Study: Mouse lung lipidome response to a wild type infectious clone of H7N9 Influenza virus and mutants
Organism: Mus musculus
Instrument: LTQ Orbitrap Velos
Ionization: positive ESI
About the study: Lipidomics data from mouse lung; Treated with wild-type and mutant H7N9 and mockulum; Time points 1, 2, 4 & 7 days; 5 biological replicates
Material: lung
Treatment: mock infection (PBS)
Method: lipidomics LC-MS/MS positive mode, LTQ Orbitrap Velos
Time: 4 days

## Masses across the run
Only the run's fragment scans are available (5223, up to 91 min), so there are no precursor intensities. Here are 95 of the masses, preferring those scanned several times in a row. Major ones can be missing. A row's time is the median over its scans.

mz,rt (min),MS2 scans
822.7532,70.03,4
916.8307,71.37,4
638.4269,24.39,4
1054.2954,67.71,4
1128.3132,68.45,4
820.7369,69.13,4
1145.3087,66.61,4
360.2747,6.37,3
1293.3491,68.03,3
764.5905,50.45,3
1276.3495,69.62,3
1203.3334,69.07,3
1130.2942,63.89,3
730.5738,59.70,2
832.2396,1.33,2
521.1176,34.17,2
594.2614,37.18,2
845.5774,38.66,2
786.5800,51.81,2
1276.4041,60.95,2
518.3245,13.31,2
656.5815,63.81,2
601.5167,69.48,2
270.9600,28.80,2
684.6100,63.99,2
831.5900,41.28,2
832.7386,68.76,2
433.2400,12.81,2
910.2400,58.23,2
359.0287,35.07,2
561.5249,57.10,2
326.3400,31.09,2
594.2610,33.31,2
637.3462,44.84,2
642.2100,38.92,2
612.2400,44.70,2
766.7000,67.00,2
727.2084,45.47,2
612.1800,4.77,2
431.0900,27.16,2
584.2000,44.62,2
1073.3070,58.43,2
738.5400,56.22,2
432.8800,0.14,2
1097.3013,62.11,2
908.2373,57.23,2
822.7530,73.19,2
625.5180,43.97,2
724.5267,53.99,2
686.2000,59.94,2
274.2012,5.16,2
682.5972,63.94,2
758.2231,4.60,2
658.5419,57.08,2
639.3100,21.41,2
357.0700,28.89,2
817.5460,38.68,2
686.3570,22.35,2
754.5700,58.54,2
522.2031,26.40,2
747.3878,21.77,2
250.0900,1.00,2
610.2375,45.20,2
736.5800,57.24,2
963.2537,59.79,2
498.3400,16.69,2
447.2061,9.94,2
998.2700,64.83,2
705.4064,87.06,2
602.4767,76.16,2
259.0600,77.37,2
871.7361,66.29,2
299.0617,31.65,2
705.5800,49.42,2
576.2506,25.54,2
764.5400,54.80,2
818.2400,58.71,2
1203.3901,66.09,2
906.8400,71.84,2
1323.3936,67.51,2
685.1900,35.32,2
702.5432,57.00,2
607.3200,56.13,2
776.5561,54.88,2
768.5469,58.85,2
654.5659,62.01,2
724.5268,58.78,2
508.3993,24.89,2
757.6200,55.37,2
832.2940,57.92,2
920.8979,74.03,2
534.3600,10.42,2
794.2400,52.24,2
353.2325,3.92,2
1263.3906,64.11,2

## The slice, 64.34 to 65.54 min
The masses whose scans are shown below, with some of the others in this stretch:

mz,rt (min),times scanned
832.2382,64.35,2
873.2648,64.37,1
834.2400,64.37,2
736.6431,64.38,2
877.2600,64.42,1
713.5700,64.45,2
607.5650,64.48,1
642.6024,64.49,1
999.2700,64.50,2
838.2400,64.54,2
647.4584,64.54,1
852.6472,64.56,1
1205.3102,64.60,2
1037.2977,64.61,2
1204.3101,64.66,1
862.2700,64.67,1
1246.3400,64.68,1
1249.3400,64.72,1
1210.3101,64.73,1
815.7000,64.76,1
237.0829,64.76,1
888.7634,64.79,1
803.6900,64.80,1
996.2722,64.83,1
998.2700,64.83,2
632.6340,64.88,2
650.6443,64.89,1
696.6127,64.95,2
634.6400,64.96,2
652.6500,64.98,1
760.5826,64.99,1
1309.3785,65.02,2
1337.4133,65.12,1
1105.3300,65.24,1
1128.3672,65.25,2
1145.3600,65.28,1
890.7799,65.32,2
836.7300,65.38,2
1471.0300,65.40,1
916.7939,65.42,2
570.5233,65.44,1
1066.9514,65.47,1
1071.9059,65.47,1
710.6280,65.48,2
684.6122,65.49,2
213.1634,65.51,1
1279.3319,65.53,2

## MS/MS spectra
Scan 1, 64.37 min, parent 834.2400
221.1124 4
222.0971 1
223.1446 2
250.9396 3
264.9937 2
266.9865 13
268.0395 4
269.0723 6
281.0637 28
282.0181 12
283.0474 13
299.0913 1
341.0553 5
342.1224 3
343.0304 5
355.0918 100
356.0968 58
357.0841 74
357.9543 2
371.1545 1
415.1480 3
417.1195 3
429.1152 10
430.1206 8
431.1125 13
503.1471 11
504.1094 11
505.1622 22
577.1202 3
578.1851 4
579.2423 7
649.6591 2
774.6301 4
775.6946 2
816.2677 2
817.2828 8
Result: Reads as siloxane background ion. This scan alone may not settle the call.

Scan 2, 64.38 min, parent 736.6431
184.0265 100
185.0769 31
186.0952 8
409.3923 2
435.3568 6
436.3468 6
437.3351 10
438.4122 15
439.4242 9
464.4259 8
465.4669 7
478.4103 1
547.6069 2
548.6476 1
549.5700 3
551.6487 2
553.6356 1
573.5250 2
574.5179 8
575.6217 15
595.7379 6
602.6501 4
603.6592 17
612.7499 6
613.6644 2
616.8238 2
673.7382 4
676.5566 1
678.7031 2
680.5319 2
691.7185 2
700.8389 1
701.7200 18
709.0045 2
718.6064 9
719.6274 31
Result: Tentative composition C45H86NO6+. This scan alone may not settle the call. Much of the strong signal is not assigned to this ion.

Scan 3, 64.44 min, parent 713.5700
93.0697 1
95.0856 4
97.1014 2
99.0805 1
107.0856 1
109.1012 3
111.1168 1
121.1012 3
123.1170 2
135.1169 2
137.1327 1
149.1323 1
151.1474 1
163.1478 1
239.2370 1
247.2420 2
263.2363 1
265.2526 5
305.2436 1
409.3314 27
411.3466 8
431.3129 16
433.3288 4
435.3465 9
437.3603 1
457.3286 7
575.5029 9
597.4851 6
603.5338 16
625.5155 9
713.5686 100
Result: Tentative composition C43H78NaO6+.
Assigned peaks: 95.0856: C7H11+; 97.1014: C7H13+; 99.0805: C6H11O+; 109.1012: C8H13+; 111.1168: C8H15+; 121.1012: C9H13+; 123.1170: C9H15+; 135.1169: C10H15+; 149.1323: C11H17+; 239.2370: C16H31O+; 247.2420: C18H31+; 263.2363: C18H31O+; 265.2526: C18H33O+; 409.3314: C25H45O4+; 431.3129: C25H44NaO4+; 433.3288: C25H46NaO4+; 457.3286: C27H46NaO4+; 597.4851: C37H66NaO4+; 625.5155: C39H70NaO4+ loss of C4H8O2; 713.5686: precursor

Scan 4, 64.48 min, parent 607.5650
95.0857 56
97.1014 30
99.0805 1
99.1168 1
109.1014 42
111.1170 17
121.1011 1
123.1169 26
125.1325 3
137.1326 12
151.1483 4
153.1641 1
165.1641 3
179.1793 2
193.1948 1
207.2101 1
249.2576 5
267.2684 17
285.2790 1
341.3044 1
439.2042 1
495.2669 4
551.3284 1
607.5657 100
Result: The ion is C39H75O4+. Class: Glycerolipids.
Assigned peaks: 95.0857: C7H11+; 97.1014: C7H13+; 109.1014: C8H13+; 111.1170: C8H15+; 123.1169: C9H15+; 125.1325: C9H17+; 137.1326: C10H17+; 151.1483: C11H19+; 165.1641: C12H21+; 249.2576: C18H33+; 267.2684: C18H35O+; 607.5657: precursor

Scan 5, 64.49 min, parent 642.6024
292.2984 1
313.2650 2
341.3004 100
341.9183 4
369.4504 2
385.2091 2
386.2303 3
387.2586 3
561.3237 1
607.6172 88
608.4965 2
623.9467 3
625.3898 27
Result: The ion is C39H80NO5+. Much of the strong signal is not assigned to this ion.

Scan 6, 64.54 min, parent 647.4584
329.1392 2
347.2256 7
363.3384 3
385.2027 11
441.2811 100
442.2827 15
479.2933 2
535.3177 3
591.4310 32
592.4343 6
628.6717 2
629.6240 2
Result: The ion is C42H64O3P+. This scan alone may not settle the call.

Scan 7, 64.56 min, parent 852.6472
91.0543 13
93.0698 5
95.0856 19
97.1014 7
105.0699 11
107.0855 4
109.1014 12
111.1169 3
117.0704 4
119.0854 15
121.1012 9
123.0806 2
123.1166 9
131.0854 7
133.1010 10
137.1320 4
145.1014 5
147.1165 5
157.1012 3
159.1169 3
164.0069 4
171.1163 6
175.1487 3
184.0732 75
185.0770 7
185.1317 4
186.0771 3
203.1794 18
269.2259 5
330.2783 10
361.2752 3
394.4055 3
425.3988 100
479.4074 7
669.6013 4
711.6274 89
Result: The ion is C49H91NO8P+. Class: Glycerophospholipids.
Assigned peaks: 91.0543: C7H7+; 93.0698: C7H9+; 95.0856: C7H11+; 97.1014: C7H13+; 105.0699: C8H9+; 109.1014: C8H13+; 117.0704: C9H9+; 119.0854: C9H11+; 121.1012: C9H13+; 123.1166: C9H15+; 131.0854: C10H11+; 133.1010: C10H13+; 145.1014: C11H13+; 147.1165: C11H15+; 171.1163: C13H15+; 184.0732: C5H15NO4P+; 185.1317: C14H17+; 203.1794: C15H23+; 269.2259: C20H29+; 330.2783: C22H36NO+; 425.3988: C27H53O3+; 479.4074: C30H55O4+; 711.6274: C47H83O4+

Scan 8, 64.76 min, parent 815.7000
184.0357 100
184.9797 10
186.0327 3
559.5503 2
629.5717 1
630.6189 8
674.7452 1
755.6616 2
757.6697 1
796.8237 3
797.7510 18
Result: Tentative composition C47H96N2O6P+.

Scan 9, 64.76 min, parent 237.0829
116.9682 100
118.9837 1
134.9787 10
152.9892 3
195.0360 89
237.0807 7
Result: Reads as inorganic or metal-containing ion.

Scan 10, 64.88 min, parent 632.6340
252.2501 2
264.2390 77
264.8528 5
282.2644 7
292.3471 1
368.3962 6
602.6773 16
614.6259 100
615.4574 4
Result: A weak lead: Cer 42:1;O2, C42H83NO3, [M+H-H2O]+. This scan alone may not settle the call.
Assigned peaks: 614.6259: C42H80NO+ loss of H2O

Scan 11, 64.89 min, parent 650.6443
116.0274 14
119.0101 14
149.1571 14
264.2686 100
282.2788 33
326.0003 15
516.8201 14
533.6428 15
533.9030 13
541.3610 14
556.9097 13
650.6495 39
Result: Lipid: Cer 18:1;O2/24:0 (C42H83NO3, [M+H]+).
Assigned peaks: 264.2686: C18H34N+; 282.2788: C18H36NO+; 650.6495: precursor

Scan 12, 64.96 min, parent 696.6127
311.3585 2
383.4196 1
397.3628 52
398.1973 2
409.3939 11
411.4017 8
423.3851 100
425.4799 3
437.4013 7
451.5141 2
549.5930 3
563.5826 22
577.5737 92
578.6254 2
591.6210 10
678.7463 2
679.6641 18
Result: The ion is C42H82NO6+. This scan alone may not settle the call.

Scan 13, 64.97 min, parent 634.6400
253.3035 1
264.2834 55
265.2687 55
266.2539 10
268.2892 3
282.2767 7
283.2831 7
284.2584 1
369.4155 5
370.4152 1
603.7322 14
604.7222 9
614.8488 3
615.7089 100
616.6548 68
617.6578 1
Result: Tentative composition C42H82NO2+. The selected precursor is its M+2 isotope peak.

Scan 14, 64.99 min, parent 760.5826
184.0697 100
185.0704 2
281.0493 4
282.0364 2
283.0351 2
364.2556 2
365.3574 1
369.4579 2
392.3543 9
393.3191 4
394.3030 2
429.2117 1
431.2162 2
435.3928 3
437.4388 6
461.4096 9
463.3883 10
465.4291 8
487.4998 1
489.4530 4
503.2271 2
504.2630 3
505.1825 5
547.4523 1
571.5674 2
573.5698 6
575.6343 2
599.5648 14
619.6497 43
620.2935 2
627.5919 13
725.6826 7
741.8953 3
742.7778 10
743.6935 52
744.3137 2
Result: The ion is C42H83NO8P+.

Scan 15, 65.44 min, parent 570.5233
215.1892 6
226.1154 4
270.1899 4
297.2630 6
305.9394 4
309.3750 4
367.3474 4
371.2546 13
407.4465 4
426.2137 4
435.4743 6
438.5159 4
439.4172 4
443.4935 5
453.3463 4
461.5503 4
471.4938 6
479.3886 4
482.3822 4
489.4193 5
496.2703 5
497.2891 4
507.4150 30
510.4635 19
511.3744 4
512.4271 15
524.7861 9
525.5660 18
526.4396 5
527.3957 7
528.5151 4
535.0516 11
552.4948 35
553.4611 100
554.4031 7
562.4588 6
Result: Tentative composition C38H68NO2+. This scan alone may not settle the call. Much of the strong signal is not assigned to this ion.

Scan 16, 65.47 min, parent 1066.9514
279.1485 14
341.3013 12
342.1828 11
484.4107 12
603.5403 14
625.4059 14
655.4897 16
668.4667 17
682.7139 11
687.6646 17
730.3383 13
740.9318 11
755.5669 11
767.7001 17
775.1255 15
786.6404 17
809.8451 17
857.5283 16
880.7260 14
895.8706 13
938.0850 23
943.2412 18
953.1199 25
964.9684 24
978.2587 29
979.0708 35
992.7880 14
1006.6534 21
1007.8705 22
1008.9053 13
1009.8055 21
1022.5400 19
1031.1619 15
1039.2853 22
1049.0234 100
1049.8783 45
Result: The ion is C72H124NO4+. Another ion of the same compound would help confirm this.

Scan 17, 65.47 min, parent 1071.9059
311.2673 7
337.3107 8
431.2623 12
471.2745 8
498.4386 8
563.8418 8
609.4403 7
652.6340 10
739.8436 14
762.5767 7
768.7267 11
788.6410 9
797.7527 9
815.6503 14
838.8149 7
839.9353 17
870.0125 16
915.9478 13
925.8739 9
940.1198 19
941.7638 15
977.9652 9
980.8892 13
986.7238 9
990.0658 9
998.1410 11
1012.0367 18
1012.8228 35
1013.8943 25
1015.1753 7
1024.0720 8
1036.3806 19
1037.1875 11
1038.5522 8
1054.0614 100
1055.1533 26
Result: Tentative composition C72H120NaO4+. Another ion of the same compound would help confirm this.

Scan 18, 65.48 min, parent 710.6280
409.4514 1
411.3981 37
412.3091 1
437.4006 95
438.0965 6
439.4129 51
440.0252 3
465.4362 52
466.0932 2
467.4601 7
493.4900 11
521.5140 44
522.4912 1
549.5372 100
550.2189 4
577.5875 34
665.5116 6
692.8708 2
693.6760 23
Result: Likely formula C43H80O6 ([M+NH4]+, ion C43H84NO6+). Class: Glycerolipids. This scan alone may not settle the call.
Assigned peaks: 437.4006: C28H53O3+; 439.4129: C28H55O3+; 549.5372: C40H69+

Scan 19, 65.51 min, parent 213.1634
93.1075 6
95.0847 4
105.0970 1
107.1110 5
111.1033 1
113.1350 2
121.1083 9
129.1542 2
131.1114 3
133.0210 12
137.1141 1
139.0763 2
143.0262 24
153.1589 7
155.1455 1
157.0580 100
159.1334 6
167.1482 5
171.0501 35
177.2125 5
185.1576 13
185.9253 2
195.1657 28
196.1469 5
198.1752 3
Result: The ion is C16H21+. This scan alone may not settle the call. Much of the strong signal is not assigned to this ion.

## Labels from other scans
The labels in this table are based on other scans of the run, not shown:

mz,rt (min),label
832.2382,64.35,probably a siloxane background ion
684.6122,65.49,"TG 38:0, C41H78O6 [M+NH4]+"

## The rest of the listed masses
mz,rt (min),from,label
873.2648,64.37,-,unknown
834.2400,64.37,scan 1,probably a siloxane background ion
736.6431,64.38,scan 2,tentatively C45H86NO6+ (the spectrum may be mixed)
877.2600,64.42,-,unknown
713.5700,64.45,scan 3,tentatively C43H78NaO6+
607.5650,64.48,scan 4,C39H75O4+
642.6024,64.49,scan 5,probably C39H80NO5+ (the spectrum may be mixed)
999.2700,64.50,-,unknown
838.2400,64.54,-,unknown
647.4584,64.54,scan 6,probably C42H64O3P+
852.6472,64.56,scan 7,C49H91NO8P+
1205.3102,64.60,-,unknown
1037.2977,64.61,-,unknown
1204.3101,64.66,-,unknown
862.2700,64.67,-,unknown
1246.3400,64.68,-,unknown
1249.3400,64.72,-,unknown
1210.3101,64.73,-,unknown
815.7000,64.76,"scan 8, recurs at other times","tentatively C47H96N2O6P+ (perhaps background, or a peak's tail)"
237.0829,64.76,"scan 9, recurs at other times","probably an inorganic or metal-containing ion (perhaps background, or a peak's tail)"
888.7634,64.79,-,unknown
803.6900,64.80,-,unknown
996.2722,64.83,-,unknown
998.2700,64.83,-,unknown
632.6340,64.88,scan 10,"tentatively Cer 42:1;O2, C42H83NO3 [M+H-H2O]+"
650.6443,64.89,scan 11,"Cer 18:1;O2/24:0, C42H83NO3 [M+H]+"
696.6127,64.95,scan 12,probably C42H82NO6+
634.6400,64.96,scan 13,perhaps an isotope peak of C42H82NO2+
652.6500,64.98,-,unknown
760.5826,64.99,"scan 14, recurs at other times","probably C42H83NO8P+ (perhaps background, or a peak's tail)"
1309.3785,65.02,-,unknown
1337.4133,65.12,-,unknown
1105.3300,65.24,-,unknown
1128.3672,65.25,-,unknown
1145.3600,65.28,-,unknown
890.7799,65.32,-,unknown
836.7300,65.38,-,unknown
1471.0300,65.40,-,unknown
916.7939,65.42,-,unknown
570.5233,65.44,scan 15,tentatively C38H68NO2+ (the spectrum may be mixed)
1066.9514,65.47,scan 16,probably C72H124NO4+
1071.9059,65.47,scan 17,tentatively C72H120NaO4+
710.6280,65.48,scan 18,probably C43H80O6 [M+NH4]+
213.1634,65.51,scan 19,probably C16H21+ (the spectrum may be mixed)
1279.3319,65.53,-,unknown